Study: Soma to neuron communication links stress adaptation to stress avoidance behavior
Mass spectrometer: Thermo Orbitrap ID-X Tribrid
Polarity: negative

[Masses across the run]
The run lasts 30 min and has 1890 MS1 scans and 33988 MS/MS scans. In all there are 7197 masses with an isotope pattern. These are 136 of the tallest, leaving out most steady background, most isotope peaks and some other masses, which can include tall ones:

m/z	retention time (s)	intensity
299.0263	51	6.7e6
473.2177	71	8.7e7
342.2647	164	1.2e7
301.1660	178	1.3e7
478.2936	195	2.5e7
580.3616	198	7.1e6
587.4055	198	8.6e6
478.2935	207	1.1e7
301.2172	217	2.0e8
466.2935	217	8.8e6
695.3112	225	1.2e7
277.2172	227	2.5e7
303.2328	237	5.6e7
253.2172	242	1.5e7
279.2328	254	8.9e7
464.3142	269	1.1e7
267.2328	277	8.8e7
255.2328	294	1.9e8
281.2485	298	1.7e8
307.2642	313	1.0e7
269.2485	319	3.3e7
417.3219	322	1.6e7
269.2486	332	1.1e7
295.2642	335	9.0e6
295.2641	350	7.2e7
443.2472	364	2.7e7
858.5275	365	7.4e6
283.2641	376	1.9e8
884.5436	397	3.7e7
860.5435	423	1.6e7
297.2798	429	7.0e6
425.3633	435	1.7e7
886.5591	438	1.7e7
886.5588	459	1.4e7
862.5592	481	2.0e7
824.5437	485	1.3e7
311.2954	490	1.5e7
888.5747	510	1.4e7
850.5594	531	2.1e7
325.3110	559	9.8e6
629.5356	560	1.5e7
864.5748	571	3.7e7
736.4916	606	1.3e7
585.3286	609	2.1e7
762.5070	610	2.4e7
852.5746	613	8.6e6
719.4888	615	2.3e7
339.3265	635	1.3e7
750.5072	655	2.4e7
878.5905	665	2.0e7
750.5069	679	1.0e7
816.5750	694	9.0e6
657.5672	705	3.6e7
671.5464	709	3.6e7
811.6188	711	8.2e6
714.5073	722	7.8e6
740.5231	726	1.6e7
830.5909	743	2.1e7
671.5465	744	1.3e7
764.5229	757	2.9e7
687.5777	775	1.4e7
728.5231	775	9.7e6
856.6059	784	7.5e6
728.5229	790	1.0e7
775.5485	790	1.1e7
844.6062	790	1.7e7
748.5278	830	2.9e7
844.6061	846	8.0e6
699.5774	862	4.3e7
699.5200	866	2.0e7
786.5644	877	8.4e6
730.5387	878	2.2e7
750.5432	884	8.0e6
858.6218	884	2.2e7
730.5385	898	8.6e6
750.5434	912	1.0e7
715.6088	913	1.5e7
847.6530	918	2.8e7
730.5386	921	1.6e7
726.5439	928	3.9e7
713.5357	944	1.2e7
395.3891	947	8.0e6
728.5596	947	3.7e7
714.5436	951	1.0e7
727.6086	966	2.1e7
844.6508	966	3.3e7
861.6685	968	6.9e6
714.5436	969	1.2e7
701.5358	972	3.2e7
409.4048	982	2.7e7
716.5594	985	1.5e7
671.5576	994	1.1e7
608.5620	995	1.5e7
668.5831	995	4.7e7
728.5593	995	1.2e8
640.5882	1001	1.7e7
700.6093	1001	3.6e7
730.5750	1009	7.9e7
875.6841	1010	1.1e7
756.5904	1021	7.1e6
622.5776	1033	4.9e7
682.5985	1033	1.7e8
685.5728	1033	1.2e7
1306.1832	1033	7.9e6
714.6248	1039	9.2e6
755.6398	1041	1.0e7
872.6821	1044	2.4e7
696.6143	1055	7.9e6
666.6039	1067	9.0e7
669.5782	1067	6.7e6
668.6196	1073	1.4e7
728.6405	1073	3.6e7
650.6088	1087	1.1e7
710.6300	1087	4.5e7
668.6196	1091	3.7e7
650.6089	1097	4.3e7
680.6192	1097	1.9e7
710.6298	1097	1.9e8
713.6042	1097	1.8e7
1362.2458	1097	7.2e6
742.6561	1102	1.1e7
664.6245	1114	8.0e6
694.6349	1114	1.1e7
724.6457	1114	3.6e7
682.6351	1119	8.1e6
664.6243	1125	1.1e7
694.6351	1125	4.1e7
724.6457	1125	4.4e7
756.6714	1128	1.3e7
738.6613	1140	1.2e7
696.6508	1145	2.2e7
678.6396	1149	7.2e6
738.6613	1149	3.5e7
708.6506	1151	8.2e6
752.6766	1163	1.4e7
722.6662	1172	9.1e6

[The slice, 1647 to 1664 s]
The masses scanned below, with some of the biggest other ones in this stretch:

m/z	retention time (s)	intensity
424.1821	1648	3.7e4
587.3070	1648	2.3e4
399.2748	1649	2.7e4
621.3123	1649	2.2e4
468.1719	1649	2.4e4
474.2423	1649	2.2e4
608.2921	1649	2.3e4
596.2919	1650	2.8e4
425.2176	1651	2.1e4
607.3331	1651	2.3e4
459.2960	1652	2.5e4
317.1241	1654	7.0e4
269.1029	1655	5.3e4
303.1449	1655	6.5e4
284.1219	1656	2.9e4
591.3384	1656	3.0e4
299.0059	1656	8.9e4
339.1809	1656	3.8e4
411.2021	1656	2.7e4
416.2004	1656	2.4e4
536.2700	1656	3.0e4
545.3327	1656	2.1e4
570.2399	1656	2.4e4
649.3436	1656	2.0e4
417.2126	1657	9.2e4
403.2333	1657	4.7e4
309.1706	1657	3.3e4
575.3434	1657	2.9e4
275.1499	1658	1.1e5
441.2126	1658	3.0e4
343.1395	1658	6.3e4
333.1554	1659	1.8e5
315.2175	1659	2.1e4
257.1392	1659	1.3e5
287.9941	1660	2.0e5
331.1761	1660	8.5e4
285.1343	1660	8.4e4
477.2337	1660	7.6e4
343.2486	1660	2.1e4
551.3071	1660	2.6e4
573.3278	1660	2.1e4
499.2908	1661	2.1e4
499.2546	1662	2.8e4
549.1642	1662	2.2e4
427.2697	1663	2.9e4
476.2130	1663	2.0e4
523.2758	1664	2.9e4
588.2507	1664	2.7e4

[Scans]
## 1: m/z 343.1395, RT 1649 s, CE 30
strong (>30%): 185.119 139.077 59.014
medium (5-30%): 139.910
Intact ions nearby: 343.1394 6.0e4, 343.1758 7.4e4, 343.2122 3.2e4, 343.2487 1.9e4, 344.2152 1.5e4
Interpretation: Ion formula C16H23O8-; adduct and structure open.
Peaks: 59.014 C2H3O2- | 139.077 C8H11O2- | 185.119 C10H17O3-

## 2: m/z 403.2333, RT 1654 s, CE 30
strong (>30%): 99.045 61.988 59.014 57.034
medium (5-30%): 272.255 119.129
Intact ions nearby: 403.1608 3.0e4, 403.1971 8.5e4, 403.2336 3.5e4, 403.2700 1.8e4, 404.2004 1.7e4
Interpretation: Ion formula C20H35O8-; adduct and structure open.
Peaks: 57.034 C3H5O- | 59.014 C2H3O2- | 99.045 C5H7O2-

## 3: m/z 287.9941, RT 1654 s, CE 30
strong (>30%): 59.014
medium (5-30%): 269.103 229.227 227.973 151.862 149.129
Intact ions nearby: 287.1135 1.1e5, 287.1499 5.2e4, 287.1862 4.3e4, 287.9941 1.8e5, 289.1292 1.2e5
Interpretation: Neutral losses: C2H4O2 to 227.973. Candidate ion formulas, none certain: C6H11NO8PS-, score 0.21.

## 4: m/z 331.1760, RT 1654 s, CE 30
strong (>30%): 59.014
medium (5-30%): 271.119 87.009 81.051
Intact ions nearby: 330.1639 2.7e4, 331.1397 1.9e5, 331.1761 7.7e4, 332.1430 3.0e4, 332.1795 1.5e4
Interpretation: Ion formula C16H27O7-; adduct and structure open.
Peaks: 59.014 C2H3O2- | 87.009 C3H3O3- | 271.119 C13H19O6- (C3H8O lost)

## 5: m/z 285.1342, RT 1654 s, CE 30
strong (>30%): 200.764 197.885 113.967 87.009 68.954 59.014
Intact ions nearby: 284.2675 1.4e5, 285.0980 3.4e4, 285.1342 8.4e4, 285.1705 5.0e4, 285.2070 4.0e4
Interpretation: Ion formula C14H21O6-; adduct and structure open. A better scan would help confirm this. The spectrum may be mixed.

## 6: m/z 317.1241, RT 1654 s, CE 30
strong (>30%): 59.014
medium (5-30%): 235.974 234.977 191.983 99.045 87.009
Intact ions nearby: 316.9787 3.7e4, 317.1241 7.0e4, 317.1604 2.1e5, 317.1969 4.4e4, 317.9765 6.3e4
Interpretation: Tentative composition C14H21O8-. This ion alone may not settle the call. The spectrum may be mixed.
Peaks: 59.014 C2H3O2- | 87.009 C3H3O3- | 99.045 C5H7O2-

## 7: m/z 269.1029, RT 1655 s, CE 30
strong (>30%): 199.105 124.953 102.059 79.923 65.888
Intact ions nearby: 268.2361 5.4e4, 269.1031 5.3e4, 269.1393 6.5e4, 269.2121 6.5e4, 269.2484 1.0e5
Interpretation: Ion formula C13H17O6-; adduct and structure open. A better scan would help confirm this. The spectrum may be mixed.

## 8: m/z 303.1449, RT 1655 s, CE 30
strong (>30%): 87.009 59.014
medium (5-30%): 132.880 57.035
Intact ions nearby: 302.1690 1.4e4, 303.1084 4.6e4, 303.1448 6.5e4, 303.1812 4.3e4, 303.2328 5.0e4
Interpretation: Tentative composition C14H23O7-. The spectrum may be mixed.
Peaks: 57.035 C3H5O- | 59.014 C2H3O2- | 87.009 C3H3O3-

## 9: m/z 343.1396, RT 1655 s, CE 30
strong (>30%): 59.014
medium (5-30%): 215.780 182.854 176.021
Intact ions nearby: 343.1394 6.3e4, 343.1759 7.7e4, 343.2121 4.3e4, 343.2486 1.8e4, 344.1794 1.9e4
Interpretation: Tentative composition C16H23O8-. The spectrum may be mixed.
Peaks: 59.014 C2H3O2-

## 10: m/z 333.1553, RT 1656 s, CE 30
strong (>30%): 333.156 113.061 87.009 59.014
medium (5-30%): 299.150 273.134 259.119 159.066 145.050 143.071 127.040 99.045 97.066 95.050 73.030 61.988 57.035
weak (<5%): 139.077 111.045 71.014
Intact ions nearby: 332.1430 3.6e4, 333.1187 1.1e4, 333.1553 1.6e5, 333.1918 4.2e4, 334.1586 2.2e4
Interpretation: Ion formula C15H25O8-; adduct and structure open.
Peaks: 57.035 C3H5O- | 59.014 C2H3O2- | 71.014 C3H3O2- | 73.030 C3H5O2- | 87.009 C3H3O3- | 95.050 C6H7O- | 97.066 C6H9O- | 99.045 C5H7O2- | 111.045 C6H7O2- | 113.061 C6H9O2- | 127.040 C6H7O3- | 139.077 C8H11O2- | 143.071 C7H11O3- | 145.050 C6H9O4- | 159.066 C7H11O4- | 259.119 C12H19O6- (C3H6O2 lost) | 273.134 C13H21O6- (C2H4O2 lost) | 333.156 precursor

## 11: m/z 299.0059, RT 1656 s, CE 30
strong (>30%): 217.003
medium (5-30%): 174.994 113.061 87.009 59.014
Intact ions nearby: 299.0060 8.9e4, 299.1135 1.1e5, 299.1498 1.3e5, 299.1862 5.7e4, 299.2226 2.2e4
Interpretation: Not annotated. The spectrum may be mixed.

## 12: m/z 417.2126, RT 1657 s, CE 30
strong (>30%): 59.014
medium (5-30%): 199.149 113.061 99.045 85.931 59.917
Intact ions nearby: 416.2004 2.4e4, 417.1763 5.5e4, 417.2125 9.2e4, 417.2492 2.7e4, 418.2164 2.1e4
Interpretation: Ion formula C20H33O9-; adduct and structure open.
Peaks: 59.014 C2H3O2- | 99.045 C5H7O2- | 113.061 C6H9O2- | 199.149 C15H19-

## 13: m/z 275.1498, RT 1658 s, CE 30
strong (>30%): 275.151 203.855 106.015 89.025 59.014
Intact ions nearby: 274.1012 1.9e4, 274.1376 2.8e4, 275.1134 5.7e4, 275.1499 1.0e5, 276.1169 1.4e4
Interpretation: Ion formula C13H23O6-; adduct and structure open.
Peaks: 59.014 C2H3O2- | 89.025 C3H5O3- | 275.151 precursor

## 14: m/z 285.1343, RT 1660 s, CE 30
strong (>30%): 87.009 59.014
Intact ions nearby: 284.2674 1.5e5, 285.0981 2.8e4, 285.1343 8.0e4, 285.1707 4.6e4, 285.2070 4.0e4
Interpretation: Ion formula C14H21O6-; adduct and structure open.
Peaks: 59.014 C2H3O2- | 87.009 C3H3O3-

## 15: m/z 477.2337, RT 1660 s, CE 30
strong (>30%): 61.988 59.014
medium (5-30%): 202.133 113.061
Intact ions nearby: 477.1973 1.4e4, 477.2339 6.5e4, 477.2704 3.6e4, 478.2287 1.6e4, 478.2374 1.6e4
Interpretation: Ion formula C22H37O11-; adduct and structure open.
Peaks: 59.014 C2H3O2- | 113.061 C6H9O2-

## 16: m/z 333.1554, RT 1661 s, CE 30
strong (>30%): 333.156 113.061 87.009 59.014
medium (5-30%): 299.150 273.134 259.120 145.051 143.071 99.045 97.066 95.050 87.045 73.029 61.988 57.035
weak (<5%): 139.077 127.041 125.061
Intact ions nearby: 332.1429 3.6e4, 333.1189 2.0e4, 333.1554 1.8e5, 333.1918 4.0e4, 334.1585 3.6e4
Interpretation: Ion formula C15H25O8-; adduct and structure open.
Peaks: 57.035 C3H5O- | 59.014 C2H3O2- | 73.029 C3H5O2- | 87.009 C3H3O3- | 87.045 C4H7O2- | 95.050 C6H7O- | 97.066 C6H9O- | 99.045 C5H7O2- | 113.061 C6H9O2- | 125.061 C7H9O2- | 127.041 C6H7O3- | 139.077 C8H11O2- | 143.071 C7H11O3- | 145.051 C6H9O4- | 273.134 C13H21O6- (C2H4O2 lost) | 333.156 precursor

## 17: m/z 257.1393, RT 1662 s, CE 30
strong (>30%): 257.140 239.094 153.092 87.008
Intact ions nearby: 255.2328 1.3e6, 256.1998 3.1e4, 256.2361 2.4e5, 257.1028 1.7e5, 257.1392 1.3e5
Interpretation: Tentative composition C13H21O5-. The spectrum may be mixed.
Peaks: 87.008 C3H3O3- | 153.092 C9H13O2- | 257.140 precursor

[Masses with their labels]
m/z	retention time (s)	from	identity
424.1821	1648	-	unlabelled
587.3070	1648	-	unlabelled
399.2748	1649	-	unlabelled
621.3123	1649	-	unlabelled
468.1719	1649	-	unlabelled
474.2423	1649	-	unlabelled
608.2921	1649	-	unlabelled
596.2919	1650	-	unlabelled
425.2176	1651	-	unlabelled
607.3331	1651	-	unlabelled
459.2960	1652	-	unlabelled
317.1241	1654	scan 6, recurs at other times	tentatively C14H21O8- (the spectrum may be mixed) (perhaps background, or a peak's tail)
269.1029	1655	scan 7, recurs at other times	probably C13H17O6- (the spectrum may be mixed) (perhaps background, or a peak's tail)
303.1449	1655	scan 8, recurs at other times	tentatively C14H23O7- (the spectrum may be mixed) (perhaps background, or a peak's tail)
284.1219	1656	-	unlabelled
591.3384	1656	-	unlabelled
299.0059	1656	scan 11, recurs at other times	unlabelled (perhaps background, or a peak's tail)
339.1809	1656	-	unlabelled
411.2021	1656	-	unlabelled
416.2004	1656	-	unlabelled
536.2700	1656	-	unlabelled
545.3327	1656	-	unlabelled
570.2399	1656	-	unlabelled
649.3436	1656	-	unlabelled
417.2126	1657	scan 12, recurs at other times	C20H33O9- (perhaps background, or a peak's tail)
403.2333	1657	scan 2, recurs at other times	C20H35O8- (perhaps background, or a peak's tail)
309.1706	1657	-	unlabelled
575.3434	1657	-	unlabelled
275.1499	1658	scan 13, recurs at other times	C13H23O6- (perhaps background, or a peak's tail)
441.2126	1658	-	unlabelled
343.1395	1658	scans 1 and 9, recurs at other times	C16H23O8- (perhaps background, or a peak's tail)
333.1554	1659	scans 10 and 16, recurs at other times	C15H25O8- (perhaps background, or a peak's tail)
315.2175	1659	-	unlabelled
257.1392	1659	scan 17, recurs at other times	tentatively C13H21O5- (the spectrum may be mixed) (perhaps background, or a peak's tail)
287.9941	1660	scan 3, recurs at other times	unlabelled (perhaps background, or a peak's tail)
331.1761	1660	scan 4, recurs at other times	C16H27O7- (perhaps background, or a peak's tail)
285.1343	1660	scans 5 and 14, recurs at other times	probably C14H21O6- (the spectrum may be mixed) (perhaps background, or a peak's tail)
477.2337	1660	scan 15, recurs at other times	C22H37O11- (perhaps background, or a peak's tail)
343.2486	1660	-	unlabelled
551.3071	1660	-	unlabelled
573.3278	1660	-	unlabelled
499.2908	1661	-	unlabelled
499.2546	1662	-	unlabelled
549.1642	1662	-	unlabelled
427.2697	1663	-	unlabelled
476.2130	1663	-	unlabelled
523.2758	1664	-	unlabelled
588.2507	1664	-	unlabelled